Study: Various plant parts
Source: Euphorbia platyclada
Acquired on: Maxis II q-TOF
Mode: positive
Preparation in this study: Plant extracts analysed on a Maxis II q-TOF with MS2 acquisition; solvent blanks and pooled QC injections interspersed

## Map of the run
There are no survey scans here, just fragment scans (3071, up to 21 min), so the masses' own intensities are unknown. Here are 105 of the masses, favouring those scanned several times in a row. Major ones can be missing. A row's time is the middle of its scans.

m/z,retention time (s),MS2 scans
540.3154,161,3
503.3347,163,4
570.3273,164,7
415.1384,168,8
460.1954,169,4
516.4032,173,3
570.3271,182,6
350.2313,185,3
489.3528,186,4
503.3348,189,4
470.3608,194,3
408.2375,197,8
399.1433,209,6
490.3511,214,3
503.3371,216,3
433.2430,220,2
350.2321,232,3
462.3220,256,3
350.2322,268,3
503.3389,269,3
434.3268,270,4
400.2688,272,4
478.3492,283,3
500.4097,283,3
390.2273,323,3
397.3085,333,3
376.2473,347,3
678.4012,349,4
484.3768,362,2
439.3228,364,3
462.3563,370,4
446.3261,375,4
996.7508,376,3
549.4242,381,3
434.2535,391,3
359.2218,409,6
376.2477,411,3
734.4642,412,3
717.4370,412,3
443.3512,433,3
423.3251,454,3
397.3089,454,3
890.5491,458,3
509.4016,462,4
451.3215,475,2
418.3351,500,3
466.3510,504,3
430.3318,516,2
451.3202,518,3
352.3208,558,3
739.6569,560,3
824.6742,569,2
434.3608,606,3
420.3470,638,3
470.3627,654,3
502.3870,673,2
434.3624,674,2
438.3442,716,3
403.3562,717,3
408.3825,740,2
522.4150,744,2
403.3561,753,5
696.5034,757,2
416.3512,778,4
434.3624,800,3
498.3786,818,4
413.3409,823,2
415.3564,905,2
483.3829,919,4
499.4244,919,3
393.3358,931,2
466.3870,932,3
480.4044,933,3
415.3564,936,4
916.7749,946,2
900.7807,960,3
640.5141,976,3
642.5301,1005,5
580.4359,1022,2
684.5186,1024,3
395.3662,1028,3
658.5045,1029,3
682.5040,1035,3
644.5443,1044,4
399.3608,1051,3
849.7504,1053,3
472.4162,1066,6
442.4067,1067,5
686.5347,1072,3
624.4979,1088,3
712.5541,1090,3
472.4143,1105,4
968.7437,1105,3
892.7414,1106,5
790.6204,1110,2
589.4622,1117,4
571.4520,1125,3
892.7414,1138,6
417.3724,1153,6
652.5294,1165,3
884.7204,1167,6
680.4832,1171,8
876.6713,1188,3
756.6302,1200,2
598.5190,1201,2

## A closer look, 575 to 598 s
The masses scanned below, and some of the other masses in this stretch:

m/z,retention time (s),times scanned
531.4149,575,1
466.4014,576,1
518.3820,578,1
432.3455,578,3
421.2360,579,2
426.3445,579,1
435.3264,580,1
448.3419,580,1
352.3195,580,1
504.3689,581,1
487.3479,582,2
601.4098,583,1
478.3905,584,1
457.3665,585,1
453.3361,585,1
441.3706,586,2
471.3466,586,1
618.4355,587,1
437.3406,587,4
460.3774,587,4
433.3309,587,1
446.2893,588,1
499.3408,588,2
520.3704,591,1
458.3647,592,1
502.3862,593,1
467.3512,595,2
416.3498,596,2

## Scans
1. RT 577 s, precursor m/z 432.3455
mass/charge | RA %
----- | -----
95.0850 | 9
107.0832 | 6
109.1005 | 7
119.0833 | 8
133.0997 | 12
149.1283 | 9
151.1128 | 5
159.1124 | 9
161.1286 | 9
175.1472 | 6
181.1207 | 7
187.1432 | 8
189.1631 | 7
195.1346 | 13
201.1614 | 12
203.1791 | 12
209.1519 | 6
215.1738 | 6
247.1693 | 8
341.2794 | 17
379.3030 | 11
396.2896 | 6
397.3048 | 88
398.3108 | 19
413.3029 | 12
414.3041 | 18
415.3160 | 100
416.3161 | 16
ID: Likely formula C27H42O3 ([M+NH4]+, ion C27H46NO3+).
Fragment ions: 95.0850: C7H11+; 109.1005: C8H13+; 151.1128: C10H15O+; 175.1472: C13H19+; 181.1207: C11H17O2+; 201.1614: C15H21+; 209.1519: C13H21O2+; 247.1693: C16H23O2+ (loss of C11H23NO); 341.2794: C24H37O+ (loss of C3H9NO2); 379.3030: C27H39O+ (loss of 2 H2O + NH3); 397.3048: C27H41O2+ (loss of H2O + NH3); 415.3160: C27H43O3+ (loss of NH3); 416.3161: C26H42NO3+ (loss of CH4)

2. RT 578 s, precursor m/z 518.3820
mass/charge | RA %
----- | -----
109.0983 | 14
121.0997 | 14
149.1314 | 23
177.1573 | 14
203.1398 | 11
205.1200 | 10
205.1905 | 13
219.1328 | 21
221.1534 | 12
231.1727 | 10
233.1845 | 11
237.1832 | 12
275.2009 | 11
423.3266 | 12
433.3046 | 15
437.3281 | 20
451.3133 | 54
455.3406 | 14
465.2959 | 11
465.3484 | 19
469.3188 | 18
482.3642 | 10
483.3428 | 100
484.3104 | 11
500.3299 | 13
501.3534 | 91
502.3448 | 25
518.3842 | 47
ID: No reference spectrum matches. Candidate ion formulas, none certain: C26H52N3O7+ 0.29. Precursor loses NH3 to 501.3534, H2O + NH3 to 483.3428, 2 H2O to 482.3642.

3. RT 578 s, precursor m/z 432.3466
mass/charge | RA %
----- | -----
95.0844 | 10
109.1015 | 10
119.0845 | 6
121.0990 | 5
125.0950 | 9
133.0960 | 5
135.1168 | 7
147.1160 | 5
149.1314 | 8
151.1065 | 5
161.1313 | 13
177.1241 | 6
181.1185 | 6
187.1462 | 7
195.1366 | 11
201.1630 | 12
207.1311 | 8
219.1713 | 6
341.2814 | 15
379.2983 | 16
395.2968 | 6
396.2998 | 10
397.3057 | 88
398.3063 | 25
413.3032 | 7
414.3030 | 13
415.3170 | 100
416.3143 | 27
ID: Ion formula C27H46NO3+; adduct and structure open.
Fragment ions: 95.0844: C7H11+; 109.1015: C8H13+; 119.0845: C9H11+; 125.0950: C8H13O+; 135.1168: C10H15+; 147.1160: C11H15+; 187.1462: C14H19+; 195.1366: C12H19O2+; 201.1630: C15H21+; 219.1713: C15H23O+; 341.2814: C24H37O+ (loss of C3H9NO2); 379.2983: C27H39O+ (loss of 2 H2O + NH3); 397.3057: C27H41O2+ (loss of H2O + NH3); 415.3170: C27H43O3+ (loss of NH3); 416.3143: C26H42NO3+ (loss of CH4)

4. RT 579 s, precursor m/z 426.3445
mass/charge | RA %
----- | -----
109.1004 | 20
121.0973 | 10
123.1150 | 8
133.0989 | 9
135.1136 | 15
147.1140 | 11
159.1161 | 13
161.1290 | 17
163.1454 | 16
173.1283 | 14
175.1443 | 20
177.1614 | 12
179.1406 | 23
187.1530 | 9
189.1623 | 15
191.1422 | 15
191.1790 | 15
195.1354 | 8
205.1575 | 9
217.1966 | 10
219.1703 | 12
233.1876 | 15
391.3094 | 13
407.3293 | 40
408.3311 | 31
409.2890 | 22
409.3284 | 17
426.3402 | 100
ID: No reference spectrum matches. No confident formula. Precursor loses H2O to 408.3311, H2O + NH3 to 391.3094.

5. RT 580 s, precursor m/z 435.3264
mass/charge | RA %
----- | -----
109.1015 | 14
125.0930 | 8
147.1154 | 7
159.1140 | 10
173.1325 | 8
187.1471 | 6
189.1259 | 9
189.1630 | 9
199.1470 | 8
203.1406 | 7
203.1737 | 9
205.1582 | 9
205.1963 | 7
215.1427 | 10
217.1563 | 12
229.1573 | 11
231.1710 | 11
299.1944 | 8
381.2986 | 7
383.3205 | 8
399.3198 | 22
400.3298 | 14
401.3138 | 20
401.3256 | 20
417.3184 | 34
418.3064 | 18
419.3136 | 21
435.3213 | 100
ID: Ion formula probably C30H43O2+.

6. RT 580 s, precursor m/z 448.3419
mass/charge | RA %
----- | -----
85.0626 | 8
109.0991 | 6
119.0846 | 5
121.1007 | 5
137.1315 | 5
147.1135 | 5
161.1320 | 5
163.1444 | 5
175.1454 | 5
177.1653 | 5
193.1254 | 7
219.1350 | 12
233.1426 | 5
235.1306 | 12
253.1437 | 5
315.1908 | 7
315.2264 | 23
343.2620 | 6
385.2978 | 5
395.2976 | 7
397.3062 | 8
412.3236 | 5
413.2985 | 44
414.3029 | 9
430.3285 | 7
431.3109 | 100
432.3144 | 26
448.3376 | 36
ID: Ion formula probably C27H46NO4+.
Fragment ions: 109.0991: C8H13+; 119.0846: C9H11+; 219.1350: C14H19O2+; 235.1306: C14H19O3+; 253.1437: C14H21O4+ (loss of C13H25N); 343.2620: C23H35O2+ (loss of C4H11NO2); 395.2976: C27H39O2+ (loss of 2 H2O + NH3); 412.3236: C27H42NO2+ (loss of 2 H2O); 430.3285: C27H44NO3+ (loss of H2O); 431.3109: C27H43O4+ (loss of NH3); 448.3376: precursor

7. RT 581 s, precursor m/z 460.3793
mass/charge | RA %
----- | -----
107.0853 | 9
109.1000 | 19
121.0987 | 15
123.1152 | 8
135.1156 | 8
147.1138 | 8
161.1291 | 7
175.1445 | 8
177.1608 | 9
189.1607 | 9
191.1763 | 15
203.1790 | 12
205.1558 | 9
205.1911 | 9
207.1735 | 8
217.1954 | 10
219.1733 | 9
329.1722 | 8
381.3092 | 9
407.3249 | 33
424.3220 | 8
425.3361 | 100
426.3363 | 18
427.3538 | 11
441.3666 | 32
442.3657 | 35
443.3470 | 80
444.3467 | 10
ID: Ion formula C29H50NO3+; adduct and structure open.
Fragment ions: 107.0853: C8H11+; 109.1000: C8H13+; 123.1152: C9H15+; 135.1156: C10H15+; 207.1735: C14H23O+; 219.1733: C15H23O+; 425.3361: C29H45O2+ (loss of H2O + NH3); 426.3363: C28H44NO2+; 442.3657: C29H48NO2+ (loss of H2O); 443.3470: C29H47O3+ (loss of NH3); 444.3467: C28H46NO3+ (loss of CH4)

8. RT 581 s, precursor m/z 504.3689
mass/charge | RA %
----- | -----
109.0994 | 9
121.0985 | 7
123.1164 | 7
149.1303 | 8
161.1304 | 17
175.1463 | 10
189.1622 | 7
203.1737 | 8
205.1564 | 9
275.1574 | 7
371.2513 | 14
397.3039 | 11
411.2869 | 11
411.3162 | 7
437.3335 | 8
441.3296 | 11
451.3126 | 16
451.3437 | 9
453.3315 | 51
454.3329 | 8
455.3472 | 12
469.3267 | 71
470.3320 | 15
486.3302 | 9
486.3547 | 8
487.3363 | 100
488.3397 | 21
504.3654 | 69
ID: Likely formula C30H46O5 ([M+NH4]+, ion C30H50NO5+).
Fragment ions: 109.0994: C8H13+; 123.1164: C9H15+; 175.1463: C13H19+; 205.1564: C14H21O+; 411.2869: C27H39O3+; 451.3437: C27H47O5+ (loss of C3H3N); 469.3267: C30H45O4+ (loss of H2O + NH3); 486.3547: C30H48NO4+ (loss of H2O); 487.3363: C30H47O5+ (loss of NH3); 504.3654: precursor

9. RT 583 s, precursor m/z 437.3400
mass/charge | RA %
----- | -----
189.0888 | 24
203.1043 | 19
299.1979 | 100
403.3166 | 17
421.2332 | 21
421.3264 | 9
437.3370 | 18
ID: Ion formula probably C30H45O2+.
Fragment ions: 189.0888: C12H13O2+; 203.1043: C13H15O2+; 299.1979: C20H27O2+ (loss of C10H18); 437.3370: precursor

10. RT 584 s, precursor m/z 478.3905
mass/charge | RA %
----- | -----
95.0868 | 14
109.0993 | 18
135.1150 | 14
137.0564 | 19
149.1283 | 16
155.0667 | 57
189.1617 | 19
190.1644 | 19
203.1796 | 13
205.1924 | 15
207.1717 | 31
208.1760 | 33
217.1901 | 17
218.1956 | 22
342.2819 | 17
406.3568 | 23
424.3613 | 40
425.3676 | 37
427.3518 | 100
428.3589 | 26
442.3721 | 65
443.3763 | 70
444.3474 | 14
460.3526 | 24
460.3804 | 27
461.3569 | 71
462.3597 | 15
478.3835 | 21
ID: Ion formula probably C29H52NO4+.
Fragment ions: 95.0868: C7H11+; 109.0993: C8H13+; 135.1150: C10H15+; 207.1717: C14H23O+; 424.3613: C29H46NO+ (loss of 3 H2O); 442.3721: C29H48NO2+ (loss of 2 H2O); 444.3474: C28H46NO3+; 460.3804: C29H50NO3+ (loss of H2O); 461.3569: C29H49O4+ (loss of NH3); 478.3835: precursor
Structure candidates for C29H51NO4 [M+H]+, most likely first: CC(=O)NCC(C)CCC(O)C(C)C1C(O)CC2C3CCC4CC(O)CCC4(C)C3CCC21C 10%; CCCCCNC(=O)CCC(C)C1CCC2C3C(O)CC4CC(O)CCC4(C)C3CC(O)C12C 5%; not listed 85%

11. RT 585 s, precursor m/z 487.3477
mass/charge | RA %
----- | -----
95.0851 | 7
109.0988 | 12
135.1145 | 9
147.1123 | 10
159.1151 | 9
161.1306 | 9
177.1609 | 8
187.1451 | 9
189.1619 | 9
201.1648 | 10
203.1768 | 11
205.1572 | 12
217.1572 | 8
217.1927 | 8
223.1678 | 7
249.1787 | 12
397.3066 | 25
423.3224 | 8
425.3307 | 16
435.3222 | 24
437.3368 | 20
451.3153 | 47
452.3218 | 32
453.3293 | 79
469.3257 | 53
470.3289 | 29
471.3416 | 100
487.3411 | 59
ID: Ion formula C30H47O5+; adduct and structure open. Some main peaks are unassigned, so the spectrum may be mixed.

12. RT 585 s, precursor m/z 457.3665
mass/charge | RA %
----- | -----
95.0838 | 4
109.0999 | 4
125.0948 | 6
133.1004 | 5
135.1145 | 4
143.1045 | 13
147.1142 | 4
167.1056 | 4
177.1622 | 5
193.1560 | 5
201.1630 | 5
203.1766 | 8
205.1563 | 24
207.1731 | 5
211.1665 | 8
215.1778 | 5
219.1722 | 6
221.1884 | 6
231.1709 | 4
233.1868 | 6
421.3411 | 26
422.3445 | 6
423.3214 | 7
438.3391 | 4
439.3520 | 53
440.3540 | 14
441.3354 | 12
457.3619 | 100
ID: Likely formula C30H48O3 ([M+H]+, ion C30H49O3+).
Fragment ions: 95.0838: C7H11+; 109.0999: C8H13+; 125.0948: C8H13O+; 143.1045: C8H15O2+; 167.1056: C10H15O2+; 201.1630: C15H21+; 205.1563: C14H21O+; 207.1731: C14H23O+; 211.1665: C13H23O2+; 215.1778: C16H23+; 219.1722: C15H23O+; 221.1884: C15H25O+; 233.1868: C16H25O+; 421.3411: C30H45O+ (loss of 2 H2O); 423.3214: C29H43O2+; 439.3520: C30H47O2+ (loss of H2O); 441.3354: C29H45O3+ (loss of CH4); 457.3619: precursor

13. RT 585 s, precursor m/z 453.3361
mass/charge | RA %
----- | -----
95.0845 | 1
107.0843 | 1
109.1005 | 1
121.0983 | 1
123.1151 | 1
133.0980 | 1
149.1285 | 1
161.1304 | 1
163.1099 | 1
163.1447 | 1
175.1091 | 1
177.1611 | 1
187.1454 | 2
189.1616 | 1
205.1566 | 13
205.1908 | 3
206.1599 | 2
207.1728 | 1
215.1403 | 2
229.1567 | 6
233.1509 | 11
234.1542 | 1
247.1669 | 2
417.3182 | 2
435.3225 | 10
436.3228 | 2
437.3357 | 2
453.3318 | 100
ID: Likely formula C30H44O3 ([M+H]+, ion C30H45O3+).
Fragment ions: 95.0845: C7H11+; 107.0843: C8H11+; 109.1005: C8H13+; 123.1151: C9H15+; 163.1099: C11H15O+; 205.1566: C14H21O+; 207.1728: C14H23O+; 215.1403: C15H19O+; 229.1567: C16H21O+; 233.1509: C15H21O2+; 247.1669: C16H23O2+; 417.3182: C30H41O+ (loss of 2 H2O); 435.3225: C30H43O2+ (loss of H2O); 453.3318: precursor

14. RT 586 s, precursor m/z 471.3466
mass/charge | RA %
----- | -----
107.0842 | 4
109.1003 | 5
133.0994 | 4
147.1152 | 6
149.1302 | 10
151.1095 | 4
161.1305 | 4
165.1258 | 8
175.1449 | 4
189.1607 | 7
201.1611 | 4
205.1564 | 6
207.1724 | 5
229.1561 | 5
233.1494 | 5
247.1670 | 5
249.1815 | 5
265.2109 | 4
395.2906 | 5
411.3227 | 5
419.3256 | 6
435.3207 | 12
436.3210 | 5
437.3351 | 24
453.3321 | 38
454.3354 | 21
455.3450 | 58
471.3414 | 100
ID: Likely formula C30H46O4 ([M+H]+, ion C30H47O4+).

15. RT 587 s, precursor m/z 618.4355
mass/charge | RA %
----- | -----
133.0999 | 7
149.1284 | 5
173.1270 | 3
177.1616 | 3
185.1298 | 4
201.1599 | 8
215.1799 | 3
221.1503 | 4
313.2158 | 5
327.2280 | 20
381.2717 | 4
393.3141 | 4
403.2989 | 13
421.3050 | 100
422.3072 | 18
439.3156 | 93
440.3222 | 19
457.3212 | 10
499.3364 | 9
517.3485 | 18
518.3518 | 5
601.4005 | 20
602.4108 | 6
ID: Ion formula probably C36H60NO7+.
Fragment ions: 313.2158: C21H29O2+; 327.2280: C22H31O2+; 439.3156: C29H43O3+ (loss of C7H17NO4); 499.3364: C31H47O5+ (loss of C5H13NO2); 517.3485: C31H49O6+ (loss of C5H11NO); 602.4108: C35H56NO7+ (loss of CH4)

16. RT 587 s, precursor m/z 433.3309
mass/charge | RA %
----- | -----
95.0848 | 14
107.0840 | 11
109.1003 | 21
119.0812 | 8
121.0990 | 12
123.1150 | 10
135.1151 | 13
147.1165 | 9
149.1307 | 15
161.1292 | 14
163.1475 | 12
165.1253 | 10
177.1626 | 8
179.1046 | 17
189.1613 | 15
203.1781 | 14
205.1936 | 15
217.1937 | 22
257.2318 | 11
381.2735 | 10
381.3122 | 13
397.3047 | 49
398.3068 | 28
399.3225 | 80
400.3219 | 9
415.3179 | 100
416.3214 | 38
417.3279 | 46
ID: Ion formula C27H45O4+; adduct and structure open.
Fragment ions: 95.0848: C7H11+; 107.0840: C8H11+; 109.1003: C8H13+; 123.1150: C9H15+; 135.1151: C10H15+; 147.1165: C11H15+; 163.1475: C12H19+; 165.1253: C11H17O+; 179.1046: C11H15O2+; 381.2735: C26H37O2+; 397.3047: C27H41O2+ (loss of 2 H2O); 415.3179: C27H43O3+ (loss of H2O)

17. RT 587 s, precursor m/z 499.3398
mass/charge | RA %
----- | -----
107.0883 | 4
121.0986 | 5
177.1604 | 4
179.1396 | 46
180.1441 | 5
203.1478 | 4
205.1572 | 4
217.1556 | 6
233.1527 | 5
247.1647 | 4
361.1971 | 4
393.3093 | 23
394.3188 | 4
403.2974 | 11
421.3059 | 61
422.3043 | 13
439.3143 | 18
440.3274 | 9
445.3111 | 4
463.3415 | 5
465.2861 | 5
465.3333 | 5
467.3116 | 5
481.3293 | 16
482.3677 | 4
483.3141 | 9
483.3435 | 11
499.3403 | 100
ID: Ion formula probably C31H47O5+. This ion alone may not settle the call.
Fragment ions: 205.1572: C14H21O+; 233.1527: C15H21O2+; 361.1971: C21H29O5+ (loss of C10H18); 403.2974: C29H39O+; 421.3059: C29H41O2+ (loss of C2H6O3); 445.3111: C31H41O2+ (loss of 3 H2O); 467.3116: C30H43O4+ (loss of CH4O); 481.3293: C31H45O4+ (loss of H2O); 483.3141: C30H43O5+ (loss of CH4); 499.3403: precursor

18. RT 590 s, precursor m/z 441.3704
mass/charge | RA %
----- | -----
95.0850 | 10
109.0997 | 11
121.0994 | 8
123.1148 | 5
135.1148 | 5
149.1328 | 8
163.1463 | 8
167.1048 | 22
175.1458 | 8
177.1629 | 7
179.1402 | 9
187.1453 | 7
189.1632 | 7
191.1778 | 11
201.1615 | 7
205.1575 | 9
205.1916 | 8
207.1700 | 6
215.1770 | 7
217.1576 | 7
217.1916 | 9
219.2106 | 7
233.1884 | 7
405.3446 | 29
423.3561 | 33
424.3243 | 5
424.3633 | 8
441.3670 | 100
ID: Ion formula C30H49O2+; adduct and structure open. This scan alone may not settle the call.
Fragment ions: 95.0850: C7H11+; 109.0997: C8H13+; 123.1148: C9H15+; 135.1148: C10H15+; 163.1463: C12H19+; 167.1048: C10H15O2+; 175.1458: C13H19+; 201.1615: C15H21+; 205.1575: C14H21O+; 215.1770: C16H23+; 217.1576: C15H21O+; 219.2106: C16H27+; 233.1884: C16H25O+; 441.3670: precursor
Structure candidates, most likely first: Protopanaxatriol, CC(C)=CCCC(C)(O)C1CCC2(C)C1C(O)CC1C3(C)CCC(O)C(C)(C)C3C(O)CC12C as [M+H-2H2O]+ 26%; allobetulone, CC1(C)CCC23CCC4(C)C(CCC5C6(C)CCC(=O)C(C)(C)C6CCC54C)C2C1OC3 as [M+H]+ 14%; not listed 60%

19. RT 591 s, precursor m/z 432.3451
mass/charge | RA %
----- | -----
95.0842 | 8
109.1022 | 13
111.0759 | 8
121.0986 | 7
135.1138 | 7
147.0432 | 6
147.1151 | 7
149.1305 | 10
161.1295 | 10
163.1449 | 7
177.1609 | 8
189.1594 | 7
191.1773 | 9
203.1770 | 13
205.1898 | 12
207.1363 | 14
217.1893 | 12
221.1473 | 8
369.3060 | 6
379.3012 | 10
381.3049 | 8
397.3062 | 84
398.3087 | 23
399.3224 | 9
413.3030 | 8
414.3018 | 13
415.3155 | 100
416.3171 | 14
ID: Likely formula C27H42O3 ([M+NH4]+, ion C27H46NO3+).
Fragment ions: 95.0842: C7H11+; 109.1022: C8H13+; 147.0432: C9H7O2+; 147.1151: C11H15+; 207.1363: C13H19O2+; 379.3012: C27H39O+ (loss of 2 H2O + NH3); 397.3062: C27H41O2+ (loss of H2O + NH3); 415.3155: C27H43O3+ (loss of NH3)

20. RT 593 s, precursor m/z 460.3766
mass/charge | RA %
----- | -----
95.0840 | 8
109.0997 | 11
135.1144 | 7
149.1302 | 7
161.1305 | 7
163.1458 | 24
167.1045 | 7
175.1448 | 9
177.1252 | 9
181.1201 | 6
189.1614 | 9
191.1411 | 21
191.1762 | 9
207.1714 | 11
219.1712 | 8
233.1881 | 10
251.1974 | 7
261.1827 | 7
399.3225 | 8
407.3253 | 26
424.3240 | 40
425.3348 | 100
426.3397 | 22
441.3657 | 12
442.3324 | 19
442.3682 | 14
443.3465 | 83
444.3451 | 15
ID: Likely formula C29H46O3 ([M+NH4]+, ion C29H50NO3+).

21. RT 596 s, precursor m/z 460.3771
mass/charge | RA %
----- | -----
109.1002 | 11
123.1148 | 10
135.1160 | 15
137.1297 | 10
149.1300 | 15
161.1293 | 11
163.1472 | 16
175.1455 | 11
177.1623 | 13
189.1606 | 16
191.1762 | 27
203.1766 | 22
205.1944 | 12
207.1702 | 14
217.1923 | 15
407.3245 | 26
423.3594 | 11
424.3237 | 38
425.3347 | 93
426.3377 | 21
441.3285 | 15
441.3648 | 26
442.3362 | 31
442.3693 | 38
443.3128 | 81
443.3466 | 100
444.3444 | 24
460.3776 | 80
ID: Ion formula C29H50NO3+; adduct and structure open. This scan alone may not settle the call.

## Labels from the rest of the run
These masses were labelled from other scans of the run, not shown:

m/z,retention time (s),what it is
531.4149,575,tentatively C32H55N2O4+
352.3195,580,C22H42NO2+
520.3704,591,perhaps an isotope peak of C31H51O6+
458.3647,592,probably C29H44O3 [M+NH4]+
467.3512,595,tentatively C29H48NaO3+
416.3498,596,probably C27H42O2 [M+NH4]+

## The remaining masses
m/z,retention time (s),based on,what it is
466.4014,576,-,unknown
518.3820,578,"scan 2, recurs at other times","unknown (perhaps background, or a peak's tail)"
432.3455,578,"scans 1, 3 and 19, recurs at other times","probably C27H42O3 [M+NH4]+ (perhaps background, or a peak's tail)"
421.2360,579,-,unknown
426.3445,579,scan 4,unknown
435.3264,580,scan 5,tentatively C30H43O2+
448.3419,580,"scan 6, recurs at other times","tentatively C27H46NO4+ (perhaps background, or a peak's tail)"
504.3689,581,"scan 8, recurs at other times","probably C30H46O5 [M+NH4]+ (perhaps background, or a peak's tail)"
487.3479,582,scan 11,probably C30H47O5+ (the spectrum may be mixed)
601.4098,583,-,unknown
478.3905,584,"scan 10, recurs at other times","tentatively C29H52NO4+ (perhaps background, or a peak's tail)"
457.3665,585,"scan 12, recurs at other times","probably C30H48O3 [M+H]+ (perhaps background, or a peak's tail)"
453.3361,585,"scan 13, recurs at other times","probably C30H44O3 [M+H]+ (perhaps background, or a peak's tail)"
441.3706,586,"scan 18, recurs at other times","probably C30H49O2+ (perhaps background, or a peak's tail)"
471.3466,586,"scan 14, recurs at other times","probably C30H46O4 [M+H]+ (perhaps background, or a peak's tail)"
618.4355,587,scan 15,tentatively C36H60NO7+
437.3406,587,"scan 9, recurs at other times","tentatively C30H45O2+ (perhaps background, or a peak's tail)"
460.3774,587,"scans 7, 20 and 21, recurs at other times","probably C29H46O3 [M+NH4]+ (perhaps background, or a peak's tail)"
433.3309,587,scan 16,C27H45O4+
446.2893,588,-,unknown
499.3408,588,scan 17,tentatively C31H47O5+
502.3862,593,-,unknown